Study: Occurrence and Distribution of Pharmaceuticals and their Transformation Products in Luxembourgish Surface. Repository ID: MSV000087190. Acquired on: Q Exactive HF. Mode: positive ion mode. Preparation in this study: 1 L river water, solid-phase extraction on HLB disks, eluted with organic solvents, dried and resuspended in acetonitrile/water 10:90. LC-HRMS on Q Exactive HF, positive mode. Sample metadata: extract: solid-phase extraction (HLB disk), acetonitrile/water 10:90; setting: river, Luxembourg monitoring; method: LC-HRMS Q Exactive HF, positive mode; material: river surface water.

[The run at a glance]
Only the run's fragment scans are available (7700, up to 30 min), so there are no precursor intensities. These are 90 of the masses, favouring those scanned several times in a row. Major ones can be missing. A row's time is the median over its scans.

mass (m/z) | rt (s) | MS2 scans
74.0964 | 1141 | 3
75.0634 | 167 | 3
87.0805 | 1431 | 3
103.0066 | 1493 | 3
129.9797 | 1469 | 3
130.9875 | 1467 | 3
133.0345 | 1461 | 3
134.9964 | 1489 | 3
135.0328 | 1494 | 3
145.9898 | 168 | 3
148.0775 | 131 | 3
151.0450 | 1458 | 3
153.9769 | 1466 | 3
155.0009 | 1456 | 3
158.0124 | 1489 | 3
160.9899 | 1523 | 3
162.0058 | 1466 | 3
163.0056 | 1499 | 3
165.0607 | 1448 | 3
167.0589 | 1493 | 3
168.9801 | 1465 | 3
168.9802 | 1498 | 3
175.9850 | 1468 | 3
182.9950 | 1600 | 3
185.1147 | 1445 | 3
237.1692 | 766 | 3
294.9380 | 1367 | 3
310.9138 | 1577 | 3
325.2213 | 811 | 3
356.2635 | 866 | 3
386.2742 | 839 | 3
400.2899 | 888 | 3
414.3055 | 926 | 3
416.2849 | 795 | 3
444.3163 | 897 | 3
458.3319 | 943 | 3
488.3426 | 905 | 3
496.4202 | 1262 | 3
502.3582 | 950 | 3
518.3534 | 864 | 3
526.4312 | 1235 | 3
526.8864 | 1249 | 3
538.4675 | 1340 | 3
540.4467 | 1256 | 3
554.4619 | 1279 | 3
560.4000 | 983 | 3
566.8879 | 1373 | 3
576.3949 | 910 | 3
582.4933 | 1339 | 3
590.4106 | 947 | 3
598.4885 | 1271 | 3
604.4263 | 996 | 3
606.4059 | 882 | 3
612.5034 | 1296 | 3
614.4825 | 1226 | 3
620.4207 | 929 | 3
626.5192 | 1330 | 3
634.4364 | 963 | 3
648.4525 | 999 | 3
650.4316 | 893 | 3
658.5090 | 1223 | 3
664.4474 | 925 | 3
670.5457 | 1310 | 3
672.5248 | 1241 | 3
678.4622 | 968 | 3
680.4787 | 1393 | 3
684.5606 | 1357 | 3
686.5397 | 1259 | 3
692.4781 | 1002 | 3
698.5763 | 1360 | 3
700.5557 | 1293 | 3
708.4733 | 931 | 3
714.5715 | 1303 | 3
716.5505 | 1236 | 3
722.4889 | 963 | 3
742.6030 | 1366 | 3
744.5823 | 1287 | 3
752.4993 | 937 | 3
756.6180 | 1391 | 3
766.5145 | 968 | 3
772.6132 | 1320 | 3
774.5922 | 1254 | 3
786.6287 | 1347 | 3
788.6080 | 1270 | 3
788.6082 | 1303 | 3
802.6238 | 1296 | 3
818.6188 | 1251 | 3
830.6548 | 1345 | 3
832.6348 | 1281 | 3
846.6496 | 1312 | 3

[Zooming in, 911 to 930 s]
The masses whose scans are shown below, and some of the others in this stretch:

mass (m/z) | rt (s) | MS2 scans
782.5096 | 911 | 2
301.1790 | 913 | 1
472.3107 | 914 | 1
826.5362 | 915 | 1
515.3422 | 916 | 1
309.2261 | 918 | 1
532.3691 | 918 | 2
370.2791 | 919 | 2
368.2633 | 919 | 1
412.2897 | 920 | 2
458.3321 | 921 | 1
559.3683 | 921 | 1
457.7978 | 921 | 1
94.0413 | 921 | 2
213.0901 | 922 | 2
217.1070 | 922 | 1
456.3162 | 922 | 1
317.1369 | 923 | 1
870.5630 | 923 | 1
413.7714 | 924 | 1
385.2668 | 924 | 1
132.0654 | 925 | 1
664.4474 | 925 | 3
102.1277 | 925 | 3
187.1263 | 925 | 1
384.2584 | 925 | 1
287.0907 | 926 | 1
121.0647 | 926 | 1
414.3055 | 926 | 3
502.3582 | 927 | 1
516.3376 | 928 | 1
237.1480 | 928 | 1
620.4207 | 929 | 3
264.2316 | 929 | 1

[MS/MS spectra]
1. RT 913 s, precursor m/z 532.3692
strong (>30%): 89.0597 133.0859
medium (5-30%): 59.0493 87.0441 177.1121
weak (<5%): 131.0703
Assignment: Ion C24H54NO11+, likely [M+NH4]+ of C24H50O11; structure open. Likely class: Organooxygen compounds.
Ranked candidates for C24H50O11 [M+NH4]+: 0.08 CC(CO)OCC(C)OCC(C)OCC(C)OCCOCCOCCOCCOCCOCCO (in silico); 0.08 CCCCOCCOCCOCCOCCOCCOCCOCCOCCOCCOCCO; 0.04 CCC(C)OCCOCCOCCOCCOCCOCCOCCOCCOCCOCCO; 0.80 none of these
Annotated peaks: m/z 177.1121 C8H17O4+; m/z 133.0859 C6H13O3+; m/z 89.0597 C4H9O2+; m/z 87.0441 C4H7O2+; m/z 59.0493 C3H7O+

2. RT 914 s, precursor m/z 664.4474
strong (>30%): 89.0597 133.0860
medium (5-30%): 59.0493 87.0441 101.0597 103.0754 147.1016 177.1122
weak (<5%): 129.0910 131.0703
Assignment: Ion C30H66NO14+, likely [M+NH4]+ of C30H62O14; structure open.
Annotated peaks: m/z 177.1122 C8H17O4+; m/z 147.1016 C7H15O3+; m/z 133.0860 C6H13O3+; m/z 129.0910 C7H13O2+; m/z 103.0754 C5H11O2+; m/z 101.0597 C5H9O2+; m/z 89.0597 C4H9O2+; m/z 87.0441 C4H7O2+; m/z 59.0493 C3H7O+

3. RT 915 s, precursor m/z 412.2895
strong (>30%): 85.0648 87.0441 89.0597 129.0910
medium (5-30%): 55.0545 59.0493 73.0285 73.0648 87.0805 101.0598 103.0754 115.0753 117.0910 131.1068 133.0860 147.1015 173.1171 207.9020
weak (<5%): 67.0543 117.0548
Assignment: Ion C19H42NO8+, likely [M+NH4]+ of C19H38O8; structure open.
Annotated peaks: m/z 173.1171 C9H17O3+; m/z 147.1015 C7H15O3+; m/z 133.0860 C6H13O3+; m/z 131.1068 C7H15O2+; m/z 129.0910 C7H13O2+; m/z 117.0910 C6H13O2+; m/z 115.0753 C6H11O2+; m/z 103.0754 C5H11O2+; m/z 101.0598 C5H9O2+; m/z 89.0597 C4H9O2+; m/z 87.0805 C5H11O+; m/z 87.0441 C4H7O2+; m/z 85.0648 C5H9O+; m/z 73.0648 C4H9O+; m/z 73.0285 C3H5O2+; m/z 67.0543 C5H7+; m/z 59.0493 C3H7O+; m/z 55.0545 C4H7+

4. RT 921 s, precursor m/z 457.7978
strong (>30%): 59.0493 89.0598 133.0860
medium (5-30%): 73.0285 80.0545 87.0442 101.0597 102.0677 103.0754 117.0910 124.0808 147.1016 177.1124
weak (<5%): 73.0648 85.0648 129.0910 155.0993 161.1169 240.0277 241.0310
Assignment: Small ions: 133.0860 C6H13O3+, 117.0910 C6H13O2+, 103.0754 C5H11O2+, 101.0597 C5H9O2+, 89.0598 C4H9O2+, 87.0442 C4H7O2+, 73.0285 C3H5O2+, 59.0493 C3H7O+. Possible markers: 133.0860 (polyethylene glycol unit), 89.0598 (polyethylene glycol unit).

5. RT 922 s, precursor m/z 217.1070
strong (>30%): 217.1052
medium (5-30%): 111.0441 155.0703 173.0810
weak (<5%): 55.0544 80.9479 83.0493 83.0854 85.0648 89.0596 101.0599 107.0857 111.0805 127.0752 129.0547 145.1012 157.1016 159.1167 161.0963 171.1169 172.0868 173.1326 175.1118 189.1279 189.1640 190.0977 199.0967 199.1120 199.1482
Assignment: Mass differences fit H2O to 199.0967. Formula candidates: C10H17O5+, score 0.89. If right, neutral C10H16O5, [M+H]+. If C10H17O5+: assigned ions: 199.0967 C10H15O4+, 173.0810 C8H13O4+, 155.0703 C8H11O3+, 129.0547 C6H9O3+, 111.0441 C6H7O2+, 101.0599 C5H9O2+, 89.0596 C4H9O2+, 85.0648 C5H9O+, 83.0854 C6H11+, 83.0493 C5H7O+.

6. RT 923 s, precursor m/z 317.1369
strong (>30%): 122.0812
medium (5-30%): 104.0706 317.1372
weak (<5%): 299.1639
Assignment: Small ions: 122.0812 C4H12NO3+, 104.0706 C4H10NO2+. Formula candidates: C12H22N4O4P+, score 0.68. If right, neutral C12H21N4O4P, [M+H]+.

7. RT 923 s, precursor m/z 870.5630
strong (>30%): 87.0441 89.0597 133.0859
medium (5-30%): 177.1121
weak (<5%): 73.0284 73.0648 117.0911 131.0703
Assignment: Best ion formula, uncertain: C39H84NO19+.
Ranked candidates for C39H80O19 [M+NH4]+: 0.09 CCCOCCOCCOCCOCCOCCOCCOCCOCCOCCOCCOCCOCCOCCOCCOCCOCCOCCOCCO; 0.04 COCCOCCOCCOCCOCC(CCOCCOCCOCCOCCO)(CCOCCOCCOCCOCCO)COCCOCCOCCOC; 0.87 none of these
Annotated peaks: m/z 177.1121 C8H17O4+; m/z 133.0859 C6H13O3+; m/z 131.0703 C6H11O3+; m/z 89.0597 C4H9O2+; m/z 87.0441 C4H7O2+

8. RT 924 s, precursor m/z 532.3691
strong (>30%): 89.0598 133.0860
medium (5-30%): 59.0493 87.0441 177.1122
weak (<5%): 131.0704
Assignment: Ion C24H54NO11+, likely [M+NH4]+ of C24H50O11; structure open.
Ranked candidates for C24H50O11 [M+NH4]+: 0.08 CC(CO)OCC(C)OCC(C)OCC(C)OCCOCCOCCOCCOCCOCCO (in silico); 0.08 CCCCOCCOCCOCCOCCOCCOCCOCCOCCOCCOCCO; 0.04 CCC(C)OCCOCCOCCOCCOCCOCCOCCOCCOCCOCCO; 0.80 none of these
Annotated peaks: m/z 177.1122 C8H17O4+; m/z 133.0860 C6H13O3+; m/z 89.0598 C4H9O2+; m/z 87.0441 C4H7O2+; m/z 59.0493 C3H7O+

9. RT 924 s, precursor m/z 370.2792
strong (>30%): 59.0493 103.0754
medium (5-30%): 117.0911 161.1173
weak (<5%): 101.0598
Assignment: Ion C17H40NO7+, likely [M+NH4]+ of C17H36O7; structure open.
Ranked candidates for C17H36O7 [M+NH4]+: 0.10 CC(O)COC(C)COC(C)COC(C)COC(C)COCCO (in silico); 0.03 CC(CO)OCC(C)OCC(C)OCC(C)OCC(C)OCCO (in silico); 0.87 none of these
Annotated peaks: m/z 161.1173 C8H17O3+; m/z 117.0911 C6H13O2+; m/z 103.0754 C5H11O2+; m/z 59.0493 C3H7O+

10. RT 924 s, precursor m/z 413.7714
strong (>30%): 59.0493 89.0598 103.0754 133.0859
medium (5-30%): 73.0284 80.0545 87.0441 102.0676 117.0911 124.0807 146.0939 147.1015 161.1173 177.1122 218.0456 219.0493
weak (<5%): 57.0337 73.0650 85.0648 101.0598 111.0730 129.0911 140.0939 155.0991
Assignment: Small ions: 161.1173 C8H17O3+, 117.0911 C6H13O2+, 103.0754 C5H11O2+, 89.0598 C4H9O2+, 87.0441 C4H7O2+, 73.0284 C3H5O2+, 59.0493 C3H7O+. Possible markers: 89.0598 (polyethylene glycol unit).

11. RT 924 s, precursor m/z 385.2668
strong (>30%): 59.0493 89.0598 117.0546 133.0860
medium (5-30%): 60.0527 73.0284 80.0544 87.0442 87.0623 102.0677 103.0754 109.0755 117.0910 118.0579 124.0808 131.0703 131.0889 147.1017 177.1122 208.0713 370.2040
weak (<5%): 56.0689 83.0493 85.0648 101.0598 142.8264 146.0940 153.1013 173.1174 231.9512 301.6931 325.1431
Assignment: Small ions: 147.1017 C7H15O3+, 131.0703 C6H11O3+, 117.0546 C5H9O3+, 109.0755 C6H9N2+, 103.0754 C5H11O2+, 89.0598 C4H9O2+, 87.0442 C4H7O2+, 73.0284 C3H5O2+, 59.0493 C3H7O+. Possible markers: 89.0598 (polyethylene glycol unit).

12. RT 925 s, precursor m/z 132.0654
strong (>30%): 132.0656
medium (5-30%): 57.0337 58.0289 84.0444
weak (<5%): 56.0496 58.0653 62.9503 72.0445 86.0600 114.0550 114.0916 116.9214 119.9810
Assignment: Ion C5H10NO3+, likely [M+H]+ of C5H9NO3; structure open.
Annotated peaks: m/z 132.0656 precursor; m/z 114.0550 C5H8NO2+ (H2O lost); m/z 86.0600 C4H8NO+ (CH2O2 lost); m/z 84.0444 C4H6NO+ (CH4O2 lost); m/z 72.0445 C3H6NO+ (C2H4O2 lost); m/z 58.0653 C3H8N+ (C2H2O3 lost); m/z 58.0289 C2H4NO+ (C3H6O2 lost); m/z 57.0337 C3H5O+ (C2H5NO2 lost); m/z 56.0496 C3H6N+ (C2H4O3 lost)

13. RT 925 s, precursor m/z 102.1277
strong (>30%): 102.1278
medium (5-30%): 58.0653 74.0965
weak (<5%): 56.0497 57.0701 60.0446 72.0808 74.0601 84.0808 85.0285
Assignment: [M+H]+ of C6H15N, probably Triethylamine, CCN(CC)CC.
Ranked candidates for C6H15N [M+H]+: 0.75 Triethylamine, CCN(CC)CC; 0.25 none of these
Annotated peaks: m/z 102.1278 precursor; m/z 74.0965 C4H12N+ (C2H4 lost); m/z 72.0808 C4H10N+ (C2H6 lost); m/z 58.0653 C3H8N+ (C3H8 lost); m/z 57.0701 C4H9+ (C2H7N lost)

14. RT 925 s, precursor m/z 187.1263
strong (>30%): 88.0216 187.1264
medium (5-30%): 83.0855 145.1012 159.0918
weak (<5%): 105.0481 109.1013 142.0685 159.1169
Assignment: Tentatively 3-cyclohexyl-1,1-dimethylthiourea, CN(C)C(=S)NC1CCCCC1 (C9H18N2S, [M+H]+).
Ranked candidates for C9H18N2S [M+H]+: 0.54 3-cyclohexyl-1,1-dimethylthiourea, CN(C)C(=S)NC1CCCCC1; 0.46 none of these
Annotated peaks: m/z 187.1264 precursor; m/z 142.0685 C7H12NS+ (C2H7N lost); m/z 109.1013 C8H13+ (CH6N2S lost); m/z 105.0481 C3H9N2S+ (C6H10 lost); m/z 88.0216 C3H6NS+ (C6H13N lost); m/z 83.0855 C6H11+ (C3H8N2S lost)

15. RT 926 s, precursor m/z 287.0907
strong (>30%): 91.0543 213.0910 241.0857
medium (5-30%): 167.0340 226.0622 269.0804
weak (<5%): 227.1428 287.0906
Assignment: Ion C16H15O5+, likely [M+H]+ of C16H14O5; structure open.
Annotated peaks: m/z 287.0906 precursor; m/z 269.0804 C16H13O4+ (H2O lost); m/z 241.0857 C15H13O3+ (CH2O2 lost); m/z 213.0910 C14H13O2+ (C2H2O3 lost); m/z 167.0340 C8H7O4+ (C8H8O lost); m/z 91.0543 C7H7+ (C9H8O5 lost)

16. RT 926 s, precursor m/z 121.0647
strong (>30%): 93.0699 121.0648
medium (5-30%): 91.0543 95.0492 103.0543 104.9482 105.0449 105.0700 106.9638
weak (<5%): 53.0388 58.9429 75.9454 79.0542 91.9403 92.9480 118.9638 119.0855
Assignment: Ion formula C8H9O+; adduct and structure open.
Annotated peaks: m/z 121.0648 precursor; m/z 103.0543 C8H7+ (H2O lost); m/z 95.0492 C6H7O+ (C2H2 lost); m/z 93.0699 C7H9+ (CO lost); m/z 91.0543 C7H7+ (CH2O lost); m/z 79.0542 C6H7+ (C2H2O lost); m/z 53.0388 C4H5+ (C4H4O lost)

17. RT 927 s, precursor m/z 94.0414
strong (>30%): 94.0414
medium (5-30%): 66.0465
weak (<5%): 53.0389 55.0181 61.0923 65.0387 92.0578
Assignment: Mass differences fit CO to 66.0465. Small ions: 65.0387 C5H5+, 55.0181 C3H3O+, 53.0389 C4H5+.

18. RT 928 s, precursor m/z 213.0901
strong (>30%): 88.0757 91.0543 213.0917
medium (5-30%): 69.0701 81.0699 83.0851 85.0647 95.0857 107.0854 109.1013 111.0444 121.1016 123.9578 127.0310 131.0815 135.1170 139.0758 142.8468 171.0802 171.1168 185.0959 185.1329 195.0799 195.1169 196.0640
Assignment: Best ion formula, uncertain: C14H13O2+. A better scan would help confirm this.

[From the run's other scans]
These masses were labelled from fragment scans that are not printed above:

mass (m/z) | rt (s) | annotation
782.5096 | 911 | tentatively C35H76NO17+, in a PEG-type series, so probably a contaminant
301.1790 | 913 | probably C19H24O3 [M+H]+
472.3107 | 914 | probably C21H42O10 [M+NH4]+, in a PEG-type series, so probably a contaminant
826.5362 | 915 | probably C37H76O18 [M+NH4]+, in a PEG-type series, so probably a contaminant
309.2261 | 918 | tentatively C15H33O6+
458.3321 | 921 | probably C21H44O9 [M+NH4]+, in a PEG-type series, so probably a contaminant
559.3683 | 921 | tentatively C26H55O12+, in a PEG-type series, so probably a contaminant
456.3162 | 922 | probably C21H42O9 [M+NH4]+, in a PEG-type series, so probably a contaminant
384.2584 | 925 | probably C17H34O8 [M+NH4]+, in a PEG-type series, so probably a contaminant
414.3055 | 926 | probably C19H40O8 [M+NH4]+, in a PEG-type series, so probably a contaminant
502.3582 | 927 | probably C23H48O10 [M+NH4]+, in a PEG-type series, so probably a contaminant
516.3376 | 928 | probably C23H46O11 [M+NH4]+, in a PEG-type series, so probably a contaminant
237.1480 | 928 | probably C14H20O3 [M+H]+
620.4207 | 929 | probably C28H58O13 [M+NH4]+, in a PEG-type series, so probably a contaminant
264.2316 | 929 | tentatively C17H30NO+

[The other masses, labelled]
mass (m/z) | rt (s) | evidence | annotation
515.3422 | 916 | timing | probably [M+H]+ of the molecule that gives 532.3691 (C24H50O11), in a PEG-type series, so probably a contaminant
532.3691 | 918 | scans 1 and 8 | probably C24H50O11 [M+NH4]+, in a PEG-type series, so probably a contaminant
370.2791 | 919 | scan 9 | probably C17H36O7 [M+NH4]+, in a PEG-type series, so probably a contaminant
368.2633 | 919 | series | probably a PEG-type polymer or detergent, one of a series 44.026 Da apart in neutral mass
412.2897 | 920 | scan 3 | probably C19H38O8 [M+NH4]+, in a PEG-type series, so probably a contaminant
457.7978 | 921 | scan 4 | unknown
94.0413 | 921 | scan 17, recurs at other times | unknown (perhaps background, or a peak's tail)
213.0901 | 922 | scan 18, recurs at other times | tentatively C14H13O2+ (perhaps background, or a peak's tail)
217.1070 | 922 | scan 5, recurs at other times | unknown (perhaps background, or a peak's tail)
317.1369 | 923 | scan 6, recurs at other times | unknown (perhaps background, or a peak's tail)
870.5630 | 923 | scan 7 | tentatively C39H84NO19+, in a PEG-type series, so probably a contaminant
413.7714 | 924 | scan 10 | unknown
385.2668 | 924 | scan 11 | unknown
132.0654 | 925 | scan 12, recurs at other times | probably C5H9NO3 [M+H]+ (perhaps background, or a peak's tail)
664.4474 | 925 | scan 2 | probably C30H62O14 [M+NH4]+, in a PEG-type series, so probably a contaminant
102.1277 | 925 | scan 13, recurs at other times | likely Triethylamine, C6H15N [M+H]+, usually a lab contaminant (perhaps background, or a peak's tail)
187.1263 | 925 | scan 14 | tentatively 3-cyclohexyl-1,1-dimethylthiourea, C9H18N2S [M+H]+
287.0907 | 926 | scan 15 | probably C16H14O5 [M+H]+
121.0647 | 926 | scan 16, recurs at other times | C8H9O+ (perhaps background, or a peak's tail)

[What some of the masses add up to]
- At 918 s, 2 masses probably come from one molecule, C24H50O11, in a PEG-type series, so probably a contaminant: 532.3691 [M+NH4]+ and 515.3422 [M+H]+.